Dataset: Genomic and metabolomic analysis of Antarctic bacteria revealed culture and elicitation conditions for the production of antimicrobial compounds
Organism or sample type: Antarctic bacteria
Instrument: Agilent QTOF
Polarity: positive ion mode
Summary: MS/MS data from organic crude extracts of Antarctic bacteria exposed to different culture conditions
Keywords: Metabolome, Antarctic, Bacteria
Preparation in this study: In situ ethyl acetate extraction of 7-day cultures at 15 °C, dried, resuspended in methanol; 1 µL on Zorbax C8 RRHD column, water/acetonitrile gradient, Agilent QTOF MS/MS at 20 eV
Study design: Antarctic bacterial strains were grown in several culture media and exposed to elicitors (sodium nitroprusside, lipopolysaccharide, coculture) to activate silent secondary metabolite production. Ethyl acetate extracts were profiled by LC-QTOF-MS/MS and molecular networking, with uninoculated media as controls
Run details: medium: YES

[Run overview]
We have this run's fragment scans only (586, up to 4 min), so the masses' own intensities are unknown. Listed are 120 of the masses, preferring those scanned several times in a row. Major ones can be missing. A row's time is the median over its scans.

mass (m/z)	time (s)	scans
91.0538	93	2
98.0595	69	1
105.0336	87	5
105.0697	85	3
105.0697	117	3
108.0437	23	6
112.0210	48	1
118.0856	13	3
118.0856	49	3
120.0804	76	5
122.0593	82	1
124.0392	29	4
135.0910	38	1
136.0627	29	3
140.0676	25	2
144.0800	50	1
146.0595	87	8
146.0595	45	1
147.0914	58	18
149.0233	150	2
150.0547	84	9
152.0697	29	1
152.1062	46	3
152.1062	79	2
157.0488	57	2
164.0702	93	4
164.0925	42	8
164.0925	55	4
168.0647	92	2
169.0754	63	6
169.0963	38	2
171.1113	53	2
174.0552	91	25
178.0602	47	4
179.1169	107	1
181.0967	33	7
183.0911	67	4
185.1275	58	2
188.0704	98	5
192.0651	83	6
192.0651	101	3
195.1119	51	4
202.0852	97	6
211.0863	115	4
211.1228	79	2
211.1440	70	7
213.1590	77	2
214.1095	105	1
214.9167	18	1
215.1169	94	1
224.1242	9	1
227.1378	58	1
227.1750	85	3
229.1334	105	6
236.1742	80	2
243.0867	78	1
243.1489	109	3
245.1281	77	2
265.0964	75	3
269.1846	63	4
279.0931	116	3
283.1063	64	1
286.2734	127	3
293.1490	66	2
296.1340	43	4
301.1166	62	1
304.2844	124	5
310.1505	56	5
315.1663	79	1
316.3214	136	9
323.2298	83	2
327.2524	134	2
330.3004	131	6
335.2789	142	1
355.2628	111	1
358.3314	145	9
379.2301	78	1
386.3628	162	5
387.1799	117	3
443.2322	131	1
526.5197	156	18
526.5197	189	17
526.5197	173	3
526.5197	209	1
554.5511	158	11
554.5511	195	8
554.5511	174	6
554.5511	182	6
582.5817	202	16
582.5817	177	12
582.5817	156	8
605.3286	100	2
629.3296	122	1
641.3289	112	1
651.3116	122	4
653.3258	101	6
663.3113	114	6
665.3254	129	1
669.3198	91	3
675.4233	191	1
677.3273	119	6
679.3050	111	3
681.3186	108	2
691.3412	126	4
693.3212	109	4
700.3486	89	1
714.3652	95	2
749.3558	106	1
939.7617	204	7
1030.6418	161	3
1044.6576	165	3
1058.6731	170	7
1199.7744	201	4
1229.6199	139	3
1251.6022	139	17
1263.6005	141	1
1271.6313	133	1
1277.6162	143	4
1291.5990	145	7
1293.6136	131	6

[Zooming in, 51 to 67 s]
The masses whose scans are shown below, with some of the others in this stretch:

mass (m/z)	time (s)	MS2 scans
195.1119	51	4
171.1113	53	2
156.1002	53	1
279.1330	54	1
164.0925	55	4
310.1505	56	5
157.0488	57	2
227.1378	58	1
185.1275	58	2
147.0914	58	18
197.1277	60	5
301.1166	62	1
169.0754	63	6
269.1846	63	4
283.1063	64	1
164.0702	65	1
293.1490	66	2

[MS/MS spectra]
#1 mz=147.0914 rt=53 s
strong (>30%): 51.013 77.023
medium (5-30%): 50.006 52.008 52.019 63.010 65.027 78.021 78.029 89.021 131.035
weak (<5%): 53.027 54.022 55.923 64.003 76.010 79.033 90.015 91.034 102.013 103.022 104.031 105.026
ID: The ion is C9H11N2+. This ion alone may not settle the call. Much of the strong signal is not assigned to this ion.

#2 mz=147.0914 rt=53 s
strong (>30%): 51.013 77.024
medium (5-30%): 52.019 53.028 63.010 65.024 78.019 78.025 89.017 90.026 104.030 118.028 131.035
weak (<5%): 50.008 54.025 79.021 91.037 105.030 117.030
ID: The ion is C9H11N2+. This ion alone may not settle the call. Much of the strong signal is not assigned to this ion.

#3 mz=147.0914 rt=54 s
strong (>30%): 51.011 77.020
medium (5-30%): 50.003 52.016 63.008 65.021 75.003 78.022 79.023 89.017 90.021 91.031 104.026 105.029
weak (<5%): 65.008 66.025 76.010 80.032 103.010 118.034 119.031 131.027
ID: The ion is C9H11N2+. This ion alone may not settle the call. Much of the strong signal is not assigned to this ion.

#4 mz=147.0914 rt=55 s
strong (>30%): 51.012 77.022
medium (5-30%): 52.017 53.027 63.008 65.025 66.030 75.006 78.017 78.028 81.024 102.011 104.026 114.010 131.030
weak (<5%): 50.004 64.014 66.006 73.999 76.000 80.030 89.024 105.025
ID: The ion is C9H11N2+. This ion alone may not settle the call. Much of the strong signal is not assigned to this ion.

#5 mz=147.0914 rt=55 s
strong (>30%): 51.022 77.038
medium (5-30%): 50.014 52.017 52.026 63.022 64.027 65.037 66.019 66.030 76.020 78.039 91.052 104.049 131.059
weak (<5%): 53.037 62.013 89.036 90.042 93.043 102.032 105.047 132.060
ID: Likely Dimethylbenzimidazole, Cc1cc2nc[nH]c2cc1C (C9H10N2, [M+H]+).
Assigned peaks:
- 51.022 C4H3+
- 52.017 C3H2N+
- 63.022 C5H3+
- 65.037 C5H5+
- 77.038 C6H5+ phenyl
- 102.032 C7H4N+
- 104.049 C7H6N+
- 131.059 C8H7N2+
Chance of each structure for C9H10N2 [M+H]+:
- Dimethylbenzimidazole, Cc1cc2nc[nH]c2cc1C 0.72
- other 0.28

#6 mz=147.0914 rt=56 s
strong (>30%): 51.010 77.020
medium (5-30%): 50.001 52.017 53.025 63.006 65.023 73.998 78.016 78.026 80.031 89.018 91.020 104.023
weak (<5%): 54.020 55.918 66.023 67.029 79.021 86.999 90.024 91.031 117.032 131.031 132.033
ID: The ion is C9H11N2+. This ion alone may not settle the call. Much of the strong signal is not assigned to this ion.

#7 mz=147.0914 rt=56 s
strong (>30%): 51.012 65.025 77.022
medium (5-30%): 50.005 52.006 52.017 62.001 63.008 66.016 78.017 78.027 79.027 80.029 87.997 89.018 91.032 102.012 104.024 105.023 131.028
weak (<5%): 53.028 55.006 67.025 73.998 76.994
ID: The ion is C9H11N2+. This ion alone may not settle the call. Much of the strong signal is not assigned to this ion.

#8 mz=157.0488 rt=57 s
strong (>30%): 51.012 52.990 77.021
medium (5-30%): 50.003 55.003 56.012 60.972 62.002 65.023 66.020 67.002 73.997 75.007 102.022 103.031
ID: By mass alone: 75.007 C2H3O3+. No confident formula. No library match.

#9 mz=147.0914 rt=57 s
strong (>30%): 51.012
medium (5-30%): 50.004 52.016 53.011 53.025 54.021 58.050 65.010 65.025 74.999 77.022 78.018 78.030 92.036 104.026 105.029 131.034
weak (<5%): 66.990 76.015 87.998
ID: Best ion formula, uncertain: C9H11N2+. This ion alone may not settle the call. Much of the strong signal is not assigned to this ion.

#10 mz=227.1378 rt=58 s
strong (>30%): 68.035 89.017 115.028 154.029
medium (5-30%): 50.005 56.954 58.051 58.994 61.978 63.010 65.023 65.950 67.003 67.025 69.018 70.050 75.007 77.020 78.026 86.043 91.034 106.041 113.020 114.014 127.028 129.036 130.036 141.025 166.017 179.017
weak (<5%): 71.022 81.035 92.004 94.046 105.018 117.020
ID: Best ion formula, uncertain: C11H19N2O3+. This scan alone may not settle the call.

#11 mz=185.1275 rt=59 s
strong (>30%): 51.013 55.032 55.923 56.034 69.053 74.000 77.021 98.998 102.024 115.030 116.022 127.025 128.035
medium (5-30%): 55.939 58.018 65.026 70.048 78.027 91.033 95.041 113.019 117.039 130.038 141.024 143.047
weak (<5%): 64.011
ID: Best ion formula, uncertain: C9H17N2O2+. This scan alone may not settle the call. Much of the strong signal is not assigned to this ion.

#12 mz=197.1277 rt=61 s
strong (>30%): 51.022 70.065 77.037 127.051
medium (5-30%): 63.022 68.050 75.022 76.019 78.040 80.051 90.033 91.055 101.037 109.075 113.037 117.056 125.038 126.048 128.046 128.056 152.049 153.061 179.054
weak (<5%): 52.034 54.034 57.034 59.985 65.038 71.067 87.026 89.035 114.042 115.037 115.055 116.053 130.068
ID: Best ion formula, uncertain: C10H17N2O2+.
Assigned peaks:
- 51.022 C4H3+
- 57.034 C3H5O+
- 63.022 C5H3+
- 68.050 C4H6N+
- 70.065 C4H8N+
- 77.037 C6H5+
- 90.033 C6H4N+
- 91.055 C7H7+
- 101.037 C8H5+
- 109.075 C6H9N2+
- 115.055 C9H7+
- 127.051 C5H7N2O2+

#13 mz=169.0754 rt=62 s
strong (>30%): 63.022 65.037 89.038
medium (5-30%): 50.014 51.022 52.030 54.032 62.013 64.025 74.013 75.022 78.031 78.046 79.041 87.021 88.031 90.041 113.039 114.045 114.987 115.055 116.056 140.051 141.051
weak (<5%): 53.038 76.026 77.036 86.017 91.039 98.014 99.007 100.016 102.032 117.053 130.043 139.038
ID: The ion is C11H9N2+.
Assigned peaks:
- 51.022 C4H3+
- 53.038 C4H5+
- 54.032 C3H4N+
- 63.022 C5H3+
- 65.037 C5H5+
- 89.038 C7H5+
- 113.039 C9H5+
- 115.055 C9H7+
- 140.051 C10H6N+

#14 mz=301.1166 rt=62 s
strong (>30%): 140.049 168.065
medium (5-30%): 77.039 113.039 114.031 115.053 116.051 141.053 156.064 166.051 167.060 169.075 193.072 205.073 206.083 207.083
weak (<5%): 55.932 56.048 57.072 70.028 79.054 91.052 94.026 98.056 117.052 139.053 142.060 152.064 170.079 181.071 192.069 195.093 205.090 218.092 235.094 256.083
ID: C16H17N2O4+; most likely C16H16N2O4 as [M+H]+. No structure assigned. Class: Harmala alkaloids.
Assigned peaks:
- 77.039 C6H5+
- 113.039 C9H5+
- 115.053 C9H7+
- 139.053 C11H7+
- 140.049 C10H6N+
- 156.064 C7H10NO3+
- 166.051 C8H8NO3+
- 167.060 C11H7N2+
- 168.065 C8H10NO3+
- 169.075 C11H9N2+
Chance of each structure for C16H16N2O4 [M+H]+:
- 3,4,5-trihydroxy-1-(9H-pyrido[3,4-b]indol-1-yl)pentan-1-one, O=C(CC(O)C(O)CO)c1nccc2c1[nH]c1ccccc12 0.47
- O=C(c1nccc2c1[nH]c1ccccc12)C(O)CC(O)CO (in silico) 0.03
- other 0.50

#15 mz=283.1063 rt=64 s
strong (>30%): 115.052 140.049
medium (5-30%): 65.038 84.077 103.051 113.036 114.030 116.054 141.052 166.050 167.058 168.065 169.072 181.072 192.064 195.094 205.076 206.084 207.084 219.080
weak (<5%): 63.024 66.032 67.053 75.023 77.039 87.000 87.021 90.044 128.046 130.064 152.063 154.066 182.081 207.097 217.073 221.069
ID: Comes out with scan 14, and together they fit one molecule, C16H16N2O4, as [M+H]+ there and [M+H-H2O]+ here. The ion is then C16H15N2O3+.
Assigned peaks:
- 65.038 C5H5+
- 103.051 C3H7N2O2+
- 140.049 C10H6N+
- 166.050 C8H8NO3+
- 168.065 C8H10NO3+
- 192.064 C10H10NO3+
- 205.076 C14H9N2+
Chance of each structure for C16H14N2O3 [M+H]+:
- COC(=O)CCC(=O)c1nccc2c1[nH]c1ccccc12 (in silico) 0.06
- O=C(O)CCCC(=O)c1nccc2c1[nH]c1ccccc12 (in silico) 0.04
- other 0.90

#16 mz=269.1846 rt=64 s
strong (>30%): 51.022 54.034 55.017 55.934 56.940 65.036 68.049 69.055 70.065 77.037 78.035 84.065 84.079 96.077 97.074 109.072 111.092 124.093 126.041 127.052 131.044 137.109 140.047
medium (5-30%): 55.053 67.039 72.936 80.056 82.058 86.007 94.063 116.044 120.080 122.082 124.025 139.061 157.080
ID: By mass alone: 137.109 C8H13N2+, 111.092 C6H11N2+, 70.065 C4H8N+, 55.053 C4H7+, 55.017 C3H3O+, 54.034 C3H4N+. Often a marker: 70.065 (proline immonium); isomers are possible. No confident formula. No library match.

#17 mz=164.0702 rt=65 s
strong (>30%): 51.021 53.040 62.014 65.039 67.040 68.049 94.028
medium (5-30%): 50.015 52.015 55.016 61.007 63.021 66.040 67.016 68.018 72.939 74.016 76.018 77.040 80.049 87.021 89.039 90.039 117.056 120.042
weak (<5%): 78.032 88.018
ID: C9H10NO2+; most likely C9H9NO2 as [M+H]+. No structure assigned. Much of the strong signal is not assigned to this ion.

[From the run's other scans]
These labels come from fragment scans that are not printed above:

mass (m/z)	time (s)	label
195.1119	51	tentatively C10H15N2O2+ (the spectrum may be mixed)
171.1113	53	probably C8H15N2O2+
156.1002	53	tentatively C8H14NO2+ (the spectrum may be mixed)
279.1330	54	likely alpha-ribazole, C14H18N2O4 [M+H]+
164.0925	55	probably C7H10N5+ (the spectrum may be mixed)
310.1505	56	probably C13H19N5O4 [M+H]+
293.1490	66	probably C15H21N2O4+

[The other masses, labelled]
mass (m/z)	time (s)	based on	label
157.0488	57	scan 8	unlabelled
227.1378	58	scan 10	tentatively C11H19N2O3+
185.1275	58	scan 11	tentatively C9H17N2O2+ (the spectrum may be mixed)
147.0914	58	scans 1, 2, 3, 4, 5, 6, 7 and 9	likely Dimethylbenzimidazole, C9H10N2 [M+H]+
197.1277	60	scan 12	tentatively C10H17N2O2+
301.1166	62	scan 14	probably C16H16N2O4 [M+H]+
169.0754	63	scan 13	C11H9N2+
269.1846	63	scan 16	unlabelled
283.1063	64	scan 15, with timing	probably [M+H-H2O]+ of the molecule that gives 301.1166 (C16H16N2O4)
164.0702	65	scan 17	probably C9H9NO2 [M+H]+ (the spectrum may be mixed)

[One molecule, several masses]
- At 62 s, 2 masses probably come from one molecule, C16H16N2O4: 301.1166 [M+H]+ and 283.1063 [M+H-H2O]+.